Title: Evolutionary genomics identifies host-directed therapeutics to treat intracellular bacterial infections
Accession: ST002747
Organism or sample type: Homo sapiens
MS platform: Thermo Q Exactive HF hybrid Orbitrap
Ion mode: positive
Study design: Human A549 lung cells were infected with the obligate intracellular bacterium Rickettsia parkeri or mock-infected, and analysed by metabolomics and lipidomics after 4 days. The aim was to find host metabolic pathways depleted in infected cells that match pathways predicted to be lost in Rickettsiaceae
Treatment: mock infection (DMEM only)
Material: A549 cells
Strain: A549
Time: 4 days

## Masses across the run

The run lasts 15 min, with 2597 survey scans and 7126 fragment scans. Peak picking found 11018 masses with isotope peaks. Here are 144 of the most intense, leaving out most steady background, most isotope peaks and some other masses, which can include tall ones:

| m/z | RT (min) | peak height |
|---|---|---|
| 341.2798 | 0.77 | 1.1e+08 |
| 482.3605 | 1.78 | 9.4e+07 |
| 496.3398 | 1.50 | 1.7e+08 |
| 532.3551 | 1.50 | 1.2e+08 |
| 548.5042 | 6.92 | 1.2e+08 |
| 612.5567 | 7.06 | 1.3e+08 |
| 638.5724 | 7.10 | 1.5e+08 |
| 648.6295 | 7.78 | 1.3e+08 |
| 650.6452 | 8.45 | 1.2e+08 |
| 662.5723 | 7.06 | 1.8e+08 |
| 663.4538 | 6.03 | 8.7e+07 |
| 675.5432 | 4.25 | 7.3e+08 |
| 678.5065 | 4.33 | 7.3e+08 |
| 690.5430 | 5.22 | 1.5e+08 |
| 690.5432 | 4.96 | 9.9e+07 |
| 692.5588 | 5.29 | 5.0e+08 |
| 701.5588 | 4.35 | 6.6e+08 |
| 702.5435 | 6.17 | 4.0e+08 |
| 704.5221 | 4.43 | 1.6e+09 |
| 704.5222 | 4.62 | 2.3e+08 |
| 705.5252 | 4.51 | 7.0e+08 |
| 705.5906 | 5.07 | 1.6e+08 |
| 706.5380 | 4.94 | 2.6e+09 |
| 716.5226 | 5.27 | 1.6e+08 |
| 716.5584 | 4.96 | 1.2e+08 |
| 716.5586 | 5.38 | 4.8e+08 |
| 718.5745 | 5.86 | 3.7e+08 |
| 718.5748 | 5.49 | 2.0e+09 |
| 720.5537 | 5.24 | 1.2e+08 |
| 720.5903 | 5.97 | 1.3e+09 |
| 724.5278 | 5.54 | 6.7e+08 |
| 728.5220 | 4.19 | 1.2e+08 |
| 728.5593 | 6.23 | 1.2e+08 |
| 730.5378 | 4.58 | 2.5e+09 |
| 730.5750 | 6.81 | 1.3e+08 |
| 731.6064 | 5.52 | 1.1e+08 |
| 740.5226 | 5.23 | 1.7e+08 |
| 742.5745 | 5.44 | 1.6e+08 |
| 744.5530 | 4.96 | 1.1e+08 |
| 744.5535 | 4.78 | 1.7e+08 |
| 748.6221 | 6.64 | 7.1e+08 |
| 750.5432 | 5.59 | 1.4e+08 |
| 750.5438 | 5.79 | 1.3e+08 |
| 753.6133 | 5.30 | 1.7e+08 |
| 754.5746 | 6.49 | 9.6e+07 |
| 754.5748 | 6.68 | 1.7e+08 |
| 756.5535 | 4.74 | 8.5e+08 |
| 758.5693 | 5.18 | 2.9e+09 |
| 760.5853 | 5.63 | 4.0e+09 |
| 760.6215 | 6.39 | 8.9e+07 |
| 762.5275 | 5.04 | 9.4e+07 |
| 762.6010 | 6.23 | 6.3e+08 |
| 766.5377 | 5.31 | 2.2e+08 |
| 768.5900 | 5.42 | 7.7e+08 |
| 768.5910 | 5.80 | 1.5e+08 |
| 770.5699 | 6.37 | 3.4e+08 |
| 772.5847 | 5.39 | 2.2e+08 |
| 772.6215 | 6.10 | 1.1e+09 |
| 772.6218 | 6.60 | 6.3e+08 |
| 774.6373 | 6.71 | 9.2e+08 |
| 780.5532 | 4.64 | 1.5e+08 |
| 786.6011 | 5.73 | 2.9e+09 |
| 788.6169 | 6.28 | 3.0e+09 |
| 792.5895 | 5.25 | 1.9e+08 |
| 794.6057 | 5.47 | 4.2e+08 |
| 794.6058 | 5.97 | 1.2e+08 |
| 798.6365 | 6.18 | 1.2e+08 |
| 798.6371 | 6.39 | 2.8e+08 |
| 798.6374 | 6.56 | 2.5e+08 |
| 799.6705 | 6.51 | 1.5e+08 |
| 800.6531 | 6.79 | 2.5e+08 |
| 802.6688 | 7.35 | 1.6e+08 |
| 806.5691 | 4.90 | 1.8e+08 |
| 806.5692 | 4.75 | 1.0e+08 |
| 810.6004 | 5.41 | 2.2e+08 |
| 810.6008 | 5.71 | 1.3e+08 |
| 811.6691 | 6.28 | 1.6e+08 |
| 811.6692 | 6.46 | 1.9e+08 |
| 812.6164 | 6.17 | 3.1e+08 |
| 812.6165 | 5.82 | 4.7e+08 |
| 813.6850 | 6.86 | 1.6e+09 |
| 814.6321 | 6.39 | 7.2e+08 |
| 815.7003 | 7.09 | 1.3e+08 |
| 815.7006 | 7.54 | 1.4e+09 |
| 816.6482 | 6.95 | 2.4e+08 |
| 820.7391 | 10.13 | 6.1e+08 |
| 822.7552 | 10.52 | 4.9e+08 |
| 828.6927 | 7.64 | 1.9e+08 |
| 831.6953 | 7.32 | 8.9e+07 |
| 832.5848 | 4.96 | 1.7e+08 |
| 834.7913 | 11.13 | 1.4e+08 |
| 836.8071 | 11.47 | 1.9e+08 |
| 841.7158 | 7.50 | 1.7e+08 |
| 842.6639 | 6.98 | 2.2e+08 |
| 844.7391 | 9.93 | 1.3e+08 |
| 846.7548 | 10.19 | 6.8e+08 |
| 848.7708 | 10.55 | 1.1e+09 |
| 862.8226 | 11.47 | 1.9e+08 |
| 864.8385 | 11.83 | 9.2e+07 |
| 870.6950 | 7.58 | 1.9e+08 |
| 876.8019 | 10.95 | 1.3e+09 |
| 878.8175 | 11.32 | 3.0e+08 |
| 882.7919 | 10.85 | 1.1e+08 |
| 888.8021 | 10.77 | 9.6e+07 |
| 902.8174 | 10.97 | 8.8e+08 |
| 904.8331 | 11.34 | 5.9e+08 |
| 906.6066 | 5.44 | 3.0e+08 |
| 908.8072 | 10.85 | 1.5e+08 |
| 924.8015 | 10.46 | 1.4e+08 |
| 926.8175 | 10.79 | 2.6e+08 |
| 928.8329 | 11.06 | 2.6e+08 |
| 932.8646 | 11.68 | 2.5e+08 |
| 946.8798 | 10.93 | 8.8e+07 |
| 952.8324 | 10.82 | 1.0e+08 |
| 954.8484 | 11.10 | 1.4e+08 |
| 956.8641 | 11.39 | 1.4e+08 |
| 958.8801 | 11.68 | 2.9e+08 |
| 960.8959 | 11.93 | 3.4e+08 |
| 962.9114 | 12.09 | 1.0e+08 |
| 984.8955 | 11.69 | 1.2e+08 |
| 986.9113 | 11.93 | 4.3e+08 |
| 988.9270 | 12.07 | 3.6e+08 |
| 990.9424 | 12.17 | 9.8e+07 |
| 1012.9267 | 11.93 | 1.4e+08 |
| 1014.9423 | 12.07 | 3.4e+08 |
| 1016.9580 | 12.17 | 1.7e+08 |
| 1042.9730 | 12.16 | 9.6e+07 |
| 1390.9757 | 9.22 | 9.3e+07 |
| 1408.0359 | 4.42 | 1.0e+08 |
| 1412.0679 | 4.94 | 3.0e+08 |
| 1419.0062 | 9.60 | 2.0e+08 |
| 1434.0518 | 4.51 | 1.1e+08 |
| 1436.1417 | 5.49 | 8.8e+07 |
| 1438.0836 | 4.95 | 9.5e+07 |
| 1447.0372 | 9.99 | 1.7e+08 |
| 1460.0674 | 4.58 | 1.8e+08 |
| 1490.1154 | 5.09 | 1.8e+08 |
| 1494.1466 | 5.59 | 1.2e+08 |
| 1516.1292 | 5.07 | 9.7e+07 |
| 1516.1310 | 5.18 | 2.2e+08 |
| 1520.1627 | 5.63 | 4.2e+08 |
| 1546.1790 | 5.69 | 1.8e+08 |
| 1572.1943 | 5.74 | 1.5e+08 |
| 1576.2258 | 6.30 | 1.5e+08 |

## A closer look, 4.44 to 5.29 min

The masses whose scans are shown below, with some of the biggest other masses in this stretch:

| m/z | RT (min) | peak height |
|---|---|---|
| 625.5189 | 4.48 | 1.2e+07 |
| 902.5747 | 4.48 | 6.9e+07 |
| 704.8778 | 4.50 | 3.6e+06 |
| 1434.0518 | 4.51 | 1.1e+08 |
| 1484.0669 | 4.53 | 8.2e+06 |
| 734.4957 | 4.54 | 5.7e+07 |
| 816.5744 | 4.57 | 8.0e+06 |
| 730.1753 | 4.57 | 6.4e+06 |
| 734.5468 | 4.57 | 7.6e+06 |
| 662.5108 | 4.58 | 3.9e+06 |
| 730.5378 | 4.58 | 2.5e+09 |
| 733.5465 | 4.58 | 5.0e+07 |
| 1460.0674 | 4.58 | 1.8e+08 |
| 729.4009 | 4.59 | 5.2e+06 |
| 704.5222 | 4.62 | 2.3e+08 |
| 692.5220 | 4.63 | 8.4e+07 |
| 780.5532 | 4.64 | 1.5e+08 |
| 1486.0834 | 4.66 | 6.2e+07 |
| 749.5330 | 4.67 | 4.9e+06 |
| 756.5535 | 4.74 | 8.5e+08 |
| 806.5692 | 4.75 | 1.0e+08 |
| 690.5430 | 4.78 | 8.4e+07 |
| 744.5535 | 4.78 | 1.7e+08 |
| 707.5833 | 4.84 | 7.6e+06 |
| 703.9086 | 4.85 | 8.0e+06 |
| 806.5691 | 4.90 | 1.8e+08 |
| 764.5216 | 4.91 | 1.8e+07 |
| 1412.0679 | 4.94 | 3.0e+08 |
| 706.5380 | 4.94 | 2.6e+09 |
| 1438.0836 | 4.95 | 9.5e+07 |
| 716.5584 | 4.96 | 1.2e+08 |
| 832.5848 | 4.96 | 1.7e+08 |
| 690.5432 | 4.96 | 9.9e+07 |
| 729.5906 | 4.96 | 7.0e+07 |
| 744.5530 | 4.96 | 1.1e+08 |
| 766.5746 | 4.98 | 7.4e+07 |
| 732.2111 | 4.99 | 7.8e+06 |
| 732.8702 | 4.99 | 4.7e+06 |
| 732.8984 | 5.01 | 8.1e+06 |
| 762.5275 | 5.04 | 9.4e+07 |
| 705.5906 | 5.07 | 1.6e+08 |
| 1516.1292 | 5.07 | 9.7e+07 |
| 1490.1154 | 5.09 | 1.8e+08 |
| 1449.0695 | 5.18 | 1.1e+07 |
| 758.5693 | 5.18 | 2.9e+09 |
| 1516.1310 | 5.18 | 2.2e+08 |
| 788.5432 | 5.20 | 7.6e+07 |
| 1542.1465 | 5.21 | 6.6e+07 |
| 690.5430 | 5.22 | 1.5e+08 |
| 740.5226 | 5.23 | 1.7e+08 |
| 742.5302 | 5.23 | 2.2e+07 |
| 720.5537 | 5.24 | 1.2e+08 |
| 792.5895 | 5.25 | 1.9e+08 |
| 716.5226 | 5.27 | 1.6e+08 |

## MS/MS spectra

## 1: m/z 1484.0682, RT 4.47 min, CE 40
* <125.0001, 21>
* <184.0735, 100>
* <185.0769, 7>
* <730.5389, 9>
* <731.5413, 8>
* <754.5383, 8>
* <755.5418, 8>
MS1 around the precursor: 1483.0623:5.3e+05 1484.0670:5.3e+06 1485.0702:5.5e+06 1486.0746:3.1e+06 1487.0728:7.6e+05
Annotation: Tentatively the lipid PE 36:3 (C41H76NO8P, [2M+H]+). Another ion of the same compound would help confirm this. Estimated probability 0.60.
Assigned peaks:
  125.0001: C2H6O4P+

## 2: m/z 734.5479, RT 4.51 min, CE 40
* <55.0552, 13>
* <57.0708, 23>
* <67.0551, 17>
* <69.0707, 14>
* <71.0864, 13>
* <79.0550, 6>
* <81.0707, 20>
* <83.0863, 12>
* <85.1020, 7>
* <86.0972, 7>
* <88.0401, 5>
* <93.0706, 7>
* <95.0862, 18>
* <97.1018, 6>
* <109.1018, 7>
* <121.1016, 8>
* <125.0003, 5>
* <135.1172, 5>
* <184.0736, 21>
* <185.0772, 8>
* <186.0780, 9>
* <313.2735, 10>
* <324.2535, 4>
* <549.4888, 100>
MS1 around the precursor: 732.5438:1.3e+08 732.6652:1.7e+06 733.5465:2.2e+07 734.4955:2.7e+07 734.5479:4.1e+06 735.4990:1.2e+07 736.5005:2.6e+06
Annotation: Fragments with one fitting formula: 135.1172 C10H15+, 121.1016 C9H13+, 109.1018 C8H13+, 97.1018 C7H13+, 95.0862 C7H11+, 93.0706 C7H9+, 86.0972 C5H12N+, 85.1020 C6H13+, 83.0863 C6H11+, 81.0707 C6H9+, 79.0550 C6H7+, 71.0864 C5H11+, 69.0707 C5H9+, 67.0551 C5H7+, 57.0708 C4H9+, 55.0552 C4H7+. No formula scored well. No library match. The spectrum may be mixed.

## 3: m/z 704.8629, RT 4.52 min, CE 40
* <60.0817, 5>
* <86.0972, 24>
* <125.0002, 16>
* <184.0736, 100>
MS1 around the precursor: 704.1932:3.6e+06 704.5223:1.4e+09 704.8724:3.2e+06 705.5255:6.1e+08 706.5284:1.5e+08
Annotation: Fragments with one fitting formula: 86.0972 C5H12N+, 60.0817 C3H10N+. No formula scored well. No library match.

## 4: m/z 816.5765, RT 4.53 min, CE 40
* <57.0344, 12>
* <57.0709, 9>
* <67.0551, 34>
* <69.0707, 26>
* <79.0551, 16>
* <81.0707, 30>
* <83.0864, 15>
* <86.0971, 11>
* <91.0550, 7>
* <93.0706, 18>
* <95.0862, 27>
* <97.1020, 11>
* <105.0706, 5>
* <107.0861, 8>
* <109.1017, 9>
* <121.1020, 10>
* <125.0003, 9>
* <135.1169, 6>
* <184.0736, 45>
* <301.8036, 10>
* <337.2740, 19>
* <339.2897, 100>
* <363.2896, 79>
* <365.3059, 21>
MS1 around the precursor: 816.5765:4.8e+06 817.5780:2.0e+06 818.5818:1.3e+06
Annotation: Ion formula probably C44H83NO10P+. Estimated probability 0.88.
Assigned peaks:
  184.0736: C5H15NO4P+
  135.1169: C10H15+
  125.0003: C2H6O4P+
  121.1020: C9H13+
  109.1017: C8H13+
  107.0861: C8H11+
  105.0706: C8H9+
  97.1020: C7H13+
  95.0862: C7H11+
  93.0706: C7H9+
  91.0550: C7H7+
  86.0971: C5H12N+
  83.0864: C6H11+
  81.0707: C6H9+
  79.0551: C6H7+
  69.0707: C5H9+
  67.0551: C5H7+
  57.0709: C4H9+
  57.0344: C3H5O+

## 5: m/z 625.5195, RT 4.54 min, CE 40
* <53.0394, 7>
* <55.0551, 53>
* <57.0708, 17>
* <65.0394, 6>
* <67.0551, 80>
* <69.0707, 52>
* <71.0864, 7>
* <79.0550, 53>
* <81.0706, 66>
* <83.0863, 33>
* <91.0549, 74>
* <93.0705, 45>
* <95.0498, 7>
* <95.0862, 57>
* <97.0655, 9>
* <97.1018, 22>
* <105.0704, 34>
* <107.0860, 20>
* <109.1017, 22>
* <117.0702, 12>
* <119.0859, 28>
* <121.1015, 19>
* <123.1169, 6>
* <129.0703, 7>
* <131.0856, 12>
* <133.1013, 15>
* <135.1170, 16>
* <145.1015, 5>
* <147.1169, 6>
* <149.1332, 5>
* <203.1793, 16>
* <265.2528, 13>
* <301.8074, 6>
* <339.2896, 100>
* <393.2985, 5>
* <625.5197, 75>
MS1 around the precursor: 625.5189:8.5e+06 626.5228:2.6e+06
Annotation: Ion formula C41H69O4+; adduct and structure open. Estimated probability 0.99. Class: Glycerolipids.
Assigned peaks:
  625.5197: C41H69O4+ precursor
  149.1332: C11H17+
  147.1169: C11H15+
  145.1015: C11H13+
  135.1170: C10H15+
  133.1013: C10H13+
  131.0856: C10H11+
  129.0703: C10H9+
  123.1169: C9H15+
  121.1015: C9H13+
  119.0859: C9H11+
  117.0702: C9H9+
  109.1017: C8H13+
  107.0860: C8H11+
  105.0704: C8H9+
  97.1018: C7H13+
  97.0655: C6H9O+
  95.0862: C7H11+
  95.0498: C6H7O+
  93.0705: C7H9+
  91.0549: C7H7+
  83.0863: C6H11+
  81.0706: C6H9+
  79.0550: C6H7+
  71.0864: C5H11+
  69.0707: C5H9+
  67.0551: C5H7+
  65.0394: C5H5+
  57.0708: C4H9+
  55.0551: C4H7+
  53.0394: C4H5+

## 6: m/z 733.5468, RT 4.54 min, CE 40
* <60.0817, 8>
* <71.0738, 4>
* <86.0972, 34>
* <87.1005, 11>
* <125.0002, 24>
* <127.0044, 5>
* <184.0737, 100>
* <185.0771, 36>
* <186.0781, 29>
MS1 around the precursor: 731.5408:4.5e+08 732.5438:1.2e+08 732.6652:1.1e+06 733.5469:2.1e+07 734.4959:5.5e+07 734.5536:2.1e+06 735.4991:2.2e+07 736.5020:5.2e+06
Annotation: Ion formula probably C39H78N2O8P+. Another ion of the same compound would help confirm this. Estimated probability 0.72.
Assigned peaks:
  186.0781: C8H12NO4+
  184.0737: C5H15NO4P+
  125.0002: C2H6O4P+
  86.0972: C5H12N+
  60.0817: C3H10N+

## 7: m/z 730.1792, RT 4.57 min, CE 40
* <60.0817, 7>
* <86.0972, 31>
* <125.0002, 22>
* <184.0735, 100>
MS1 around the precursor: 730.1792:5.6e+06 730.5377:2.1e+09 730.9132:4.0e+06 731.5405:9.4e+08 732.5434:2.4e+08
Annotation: Fragments with one fitting formula: 86.0972 C5H12N+, 60.0817 C3H10N+. Formula candidates: C23H41NO23P+ 0.13; C28H37NNaO20+ 0.09. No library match. The spectrum may be mixed.

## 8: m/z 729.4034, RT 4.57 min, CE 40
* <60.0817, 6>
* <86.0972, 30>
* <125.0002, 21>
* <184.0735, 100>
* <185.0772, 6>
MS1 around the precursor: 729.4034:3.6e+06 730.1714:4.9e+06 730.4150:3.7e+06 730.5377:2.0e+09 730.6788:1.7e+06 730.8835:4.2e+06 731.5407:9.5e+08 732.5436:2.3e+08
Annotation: Fragments with one fitting formula: 86.0972 C5H12N+, 60.0817 C3H10N+. No formula scored well. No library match.

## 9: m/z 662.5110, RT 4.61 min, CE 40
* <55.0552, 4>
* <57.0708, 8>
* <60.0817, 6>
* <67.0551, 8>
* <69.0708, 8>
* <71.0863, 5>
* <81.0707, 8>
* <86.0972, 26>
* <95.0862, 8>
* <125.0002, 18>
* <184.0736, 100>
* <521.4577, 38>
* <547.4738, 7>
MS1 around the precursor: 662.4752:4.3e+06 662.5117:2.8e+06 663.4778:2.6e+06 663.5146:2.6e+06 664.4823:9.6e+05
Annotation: Fragments with one fitting formula: 95.0862 C7H11+, 86.0972 C5H12N+, 81.0707 C6H9+, 69.0708 C5H9+, 67.0551 C5H7+, 60.0817 C3H10N+, 57.0708 C4H9+. No formula scored well. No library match. The spectrum may be mixed.

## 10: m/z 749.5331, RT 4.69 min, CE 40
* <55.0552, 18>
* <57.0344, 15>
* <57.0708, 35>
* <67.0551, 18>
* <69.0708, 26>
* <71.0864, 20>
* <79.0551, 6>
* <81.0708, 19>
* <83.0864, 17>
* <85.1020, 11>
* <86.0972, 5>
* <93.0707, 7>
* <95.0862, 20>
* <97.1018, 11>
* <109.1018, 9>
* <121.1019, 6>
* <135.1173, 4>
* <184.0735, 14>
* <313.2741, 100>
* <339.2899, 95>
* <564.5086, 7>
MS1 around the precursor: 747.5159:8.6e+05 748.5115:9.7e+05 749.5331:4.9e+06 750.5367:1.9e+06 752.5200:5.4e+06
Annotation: Ion formula C40H78O10P+; adduct and structure open. Estimated probability 0.90. Class: Glycerophospholipids.
Assigned peaks:
  135.1173: C10H15+
  121.1019: C9H13+
  109.1018: C8H13+
  97.1018: C7H13+
  95.0862: C7H11+
  93.0707: C7H9+
  85.1020: C6H13+
  83.0864: C6H11+
  81.0708: C6H9+
  79.0551: C6H7+
  71.0864: C5H11+
  69.0708: C5H9+
  67.0551: C5H7+
  57.0708: C4H9+
  57.0344: C3H5O+
  55.0552: C4H7+

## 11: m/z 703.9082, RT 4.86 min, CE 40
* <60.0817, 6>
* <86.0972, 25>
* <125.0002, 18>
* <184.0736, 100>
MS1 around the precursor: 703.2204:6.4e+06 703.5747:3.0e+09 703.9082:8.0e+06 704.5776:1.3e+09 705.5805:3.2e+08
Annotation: Fragments with one fitting formula: 86.0972 C5H12N+, 60.0817 C3H10N+. No formula scored well. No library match. The spectrum may be mixed.

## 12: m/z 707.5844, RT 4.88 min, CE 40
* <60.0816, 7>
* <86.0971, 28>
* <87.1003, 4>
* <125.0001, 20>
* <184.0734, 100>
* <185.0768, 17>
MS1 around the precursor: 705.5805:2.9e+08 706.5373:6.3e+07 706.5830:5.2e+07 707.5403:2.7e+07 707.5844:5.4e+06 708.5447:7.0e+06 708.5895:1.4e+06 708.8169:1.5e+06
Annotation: Fragments with one fitting formula: 86.0971 C5H12N+, 60.0816 C3H10N+. No formula scored well. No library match. The spectrum may be mixed.

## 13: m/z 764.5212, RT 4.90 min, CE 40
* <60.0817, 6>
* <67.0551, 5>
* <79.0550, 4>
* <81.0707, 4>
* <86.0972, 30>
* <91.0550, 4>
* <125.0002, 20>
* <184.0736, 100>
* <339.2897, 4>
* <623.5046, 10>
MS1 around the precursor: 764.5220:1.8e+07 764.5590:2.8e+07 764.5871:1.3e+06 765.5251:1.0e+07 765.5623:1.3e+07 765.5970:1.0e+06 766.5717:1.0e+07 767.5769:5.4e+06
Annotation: Ion formula probably C43H75NO8P+. Estimated probability 0.76. Class: Glycerophospholipids. The spectrum may be mixed.
Assigned peaks:
  184.0736: C5H15NO4P+
  125.0002: C2H6O4P+
  91.0550: C7H7+
  86.0972: C5H12N+
  81.0707: C6H9+
  79.0550: C6H7+
  67.0551: C5H7+
  60.0817: C3H10N+

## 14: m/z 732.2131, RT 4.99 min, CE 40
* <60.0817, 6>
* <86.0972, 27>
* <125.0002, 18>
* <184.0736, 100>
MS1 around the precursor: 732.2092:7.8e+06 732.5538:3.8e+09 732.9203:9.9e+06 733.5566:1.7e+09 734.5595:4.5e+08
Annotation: Fragments with one fitting formula: 86.0972 C5H12N+, 60.0817 C3H10N+. No formula scored well. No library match. The spectrum may be mixed.

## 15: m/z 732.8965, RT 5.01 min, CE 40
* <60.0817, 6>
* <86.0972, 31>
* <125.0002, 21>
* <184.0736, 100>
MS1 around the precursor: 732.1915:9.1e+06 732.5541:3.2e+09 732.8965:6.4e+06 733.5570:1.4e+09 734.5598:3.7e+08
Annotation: Fragments with one fitting formula: 86.0972 C5H12N+, 60.0817 C3H10N+. No formula scored well. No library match. The spectrum may be mixed.

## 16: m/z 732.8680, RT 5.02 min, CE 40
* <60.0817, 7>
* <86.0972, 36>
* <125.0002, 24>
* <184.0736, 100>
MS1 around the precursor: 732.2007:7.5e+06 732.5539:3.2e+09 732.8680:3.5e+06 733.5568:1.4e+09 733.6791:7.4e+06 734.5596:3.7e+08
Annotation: Fragments with one fitting formula: 86.0972 C5H12N+, 60.0817 C3H10N+. No formula scored well. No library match. The spectrum may be mixed.

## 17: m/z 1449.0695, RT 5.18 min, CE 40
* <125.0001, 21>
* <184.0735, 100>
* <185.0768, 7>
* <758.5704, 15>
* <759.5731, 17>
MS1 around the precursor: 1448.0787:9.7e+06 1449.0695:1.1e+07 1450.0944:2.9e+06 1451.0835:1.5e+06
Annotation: Probably PE 34:2, C39H74NO8P, as [2M+NH4]+. Another ion of the same compound would help confirm this. Estimated probability 0.80.
Assigned peaks:
  125.0001: C2H6O4P+

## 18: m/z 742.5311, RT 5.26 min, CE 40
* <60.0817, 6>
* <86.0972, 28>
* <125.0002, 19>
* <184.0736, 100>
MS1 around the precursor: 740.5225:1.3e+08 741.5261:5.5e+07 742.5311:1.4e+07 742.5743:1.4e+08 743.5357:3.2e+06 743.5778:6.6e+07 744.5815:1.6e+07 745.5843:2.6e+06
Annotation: Fragments with one fitting formula: 86.0972 C5H12N+, 60.0817 C3H10N+. No formula scored well. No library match. The spectrum may be mixed.

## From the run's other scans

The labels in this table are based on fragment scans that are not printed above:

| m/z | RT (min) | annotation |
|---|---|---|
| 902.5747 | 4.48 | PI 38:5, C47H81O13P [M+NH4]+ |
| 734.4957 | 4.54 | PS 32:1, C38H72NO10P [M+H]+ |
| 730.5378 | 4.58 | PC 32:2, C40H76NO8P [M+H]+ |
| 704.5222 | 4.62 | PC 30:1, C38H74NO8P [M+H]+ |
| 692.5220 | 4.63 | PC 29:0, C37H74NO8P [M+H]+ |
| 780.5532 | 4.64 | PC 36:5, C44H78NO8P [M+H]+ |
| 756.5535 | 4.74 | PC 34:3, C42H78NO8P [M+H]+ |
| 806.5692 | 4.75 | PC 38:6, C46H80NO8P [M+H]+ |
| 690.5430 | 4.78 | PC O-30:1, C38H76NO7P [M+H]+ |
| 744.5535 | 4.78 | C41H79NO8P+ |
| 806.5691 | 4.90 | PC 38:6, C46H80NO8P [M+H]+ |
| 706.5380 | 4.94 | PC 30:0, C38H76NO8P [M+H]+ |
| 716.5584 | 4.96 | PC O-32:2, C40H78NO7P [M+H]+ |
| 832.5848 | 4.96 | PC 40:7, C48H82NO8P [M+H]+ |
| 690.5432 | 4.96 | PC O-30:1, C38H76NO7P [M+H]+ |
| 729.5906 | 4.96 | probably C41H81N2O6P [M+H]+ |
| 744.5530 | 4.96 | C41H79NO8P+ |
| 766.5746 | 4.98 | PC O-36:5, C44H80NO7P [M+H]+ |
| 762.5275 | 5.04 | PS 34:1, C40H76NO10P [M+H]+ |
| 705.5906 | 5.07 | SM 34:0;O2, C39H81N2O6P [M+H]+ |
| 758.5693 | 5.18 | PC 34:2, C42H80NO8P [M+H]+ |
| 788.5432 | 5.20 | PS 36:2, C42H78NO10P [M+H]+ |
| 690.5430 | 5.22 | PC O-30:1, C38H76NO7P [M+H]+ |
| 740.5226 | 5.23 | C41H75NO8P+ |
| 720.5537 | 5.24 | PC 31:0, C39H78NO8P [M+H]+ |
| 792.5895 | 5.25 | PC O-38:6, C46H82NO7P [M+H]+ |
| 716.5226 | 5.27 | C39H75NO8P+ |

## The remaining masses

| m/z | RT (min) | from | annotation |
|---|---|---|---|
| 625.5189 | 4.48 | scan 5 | C41H69O4+ |
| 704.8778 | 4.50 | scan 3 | unassigned |
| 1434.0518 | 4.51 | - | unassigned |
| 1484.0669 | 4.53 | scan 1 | tentatively PE 36:3, C41H76NO8P [2M+H]+ |
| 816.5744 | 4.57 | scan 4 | tentatively C44H83NO10P+ |
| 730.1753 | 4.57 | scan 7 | unassigned |
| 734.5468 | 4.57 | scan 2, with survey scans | probably an isotope peak of 730.5378 |
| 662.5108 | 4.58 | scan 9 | unassigned |
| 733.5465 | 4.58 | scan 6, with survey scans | probably an isotope peak of 730.5378, and not the ion that its scan alone suggests |
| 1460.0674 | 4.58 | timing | probably [2M+H]+ of the molecule that gives 730.5378 (PC 32:2) |
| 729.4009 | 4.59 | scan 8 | unassigned |
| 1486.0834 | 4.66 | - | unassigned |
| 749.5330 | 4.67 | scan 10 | C40H78O10P+ |
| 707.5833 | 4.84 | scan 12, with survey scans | probably an isotope peak of 703.5748 |
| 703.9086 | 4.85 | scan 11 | unassigned |
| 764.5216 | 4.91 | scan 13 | tentatively C43H75NO8P+ (the spectrum may be mixed) |
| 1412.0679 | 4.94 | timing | probably [2M+H]+ of the molecule that gives 706.5380 (PC 30:0) |
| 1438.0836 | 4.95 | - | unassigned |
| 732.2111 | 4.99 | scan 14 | unassigned |
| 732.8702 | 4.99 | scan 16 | unassigned |
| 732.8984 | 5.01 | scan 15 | unassigned |
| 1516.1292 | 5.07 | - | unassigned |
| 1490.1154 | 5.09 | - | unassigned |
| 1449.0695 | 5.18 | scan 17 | likely PE 34:2, C39H74NO8P [2M+NH4]+ |
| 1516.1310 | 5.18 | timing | probably [2M+H]+ of the molecule that gives 758.5693 (PC 34:2) |
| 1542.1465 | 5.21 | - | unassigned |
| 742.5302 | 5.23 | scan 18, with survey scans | probably an isotope peak of 740.5226 |

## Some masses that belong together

- At 4.58 min, 2 masses probably come from one molecule, PC 32:2 (C40H76NO8P): 730.5378 [M+H]+ and 1460.0674 [2M+H]+.
- At 4.94 min, 2 masses probably come from one molecule, PC 30:0 (C38H76NO8P): 706.5380 [M+H]+ and 1412.0679 [2M+H]+.
- At 5.18 min, 2 masses probably come from one molecule, PC 34:2 (C42H80NO8P): 758.5693 [M+H]+ and 1516.1310 [2M+H]+.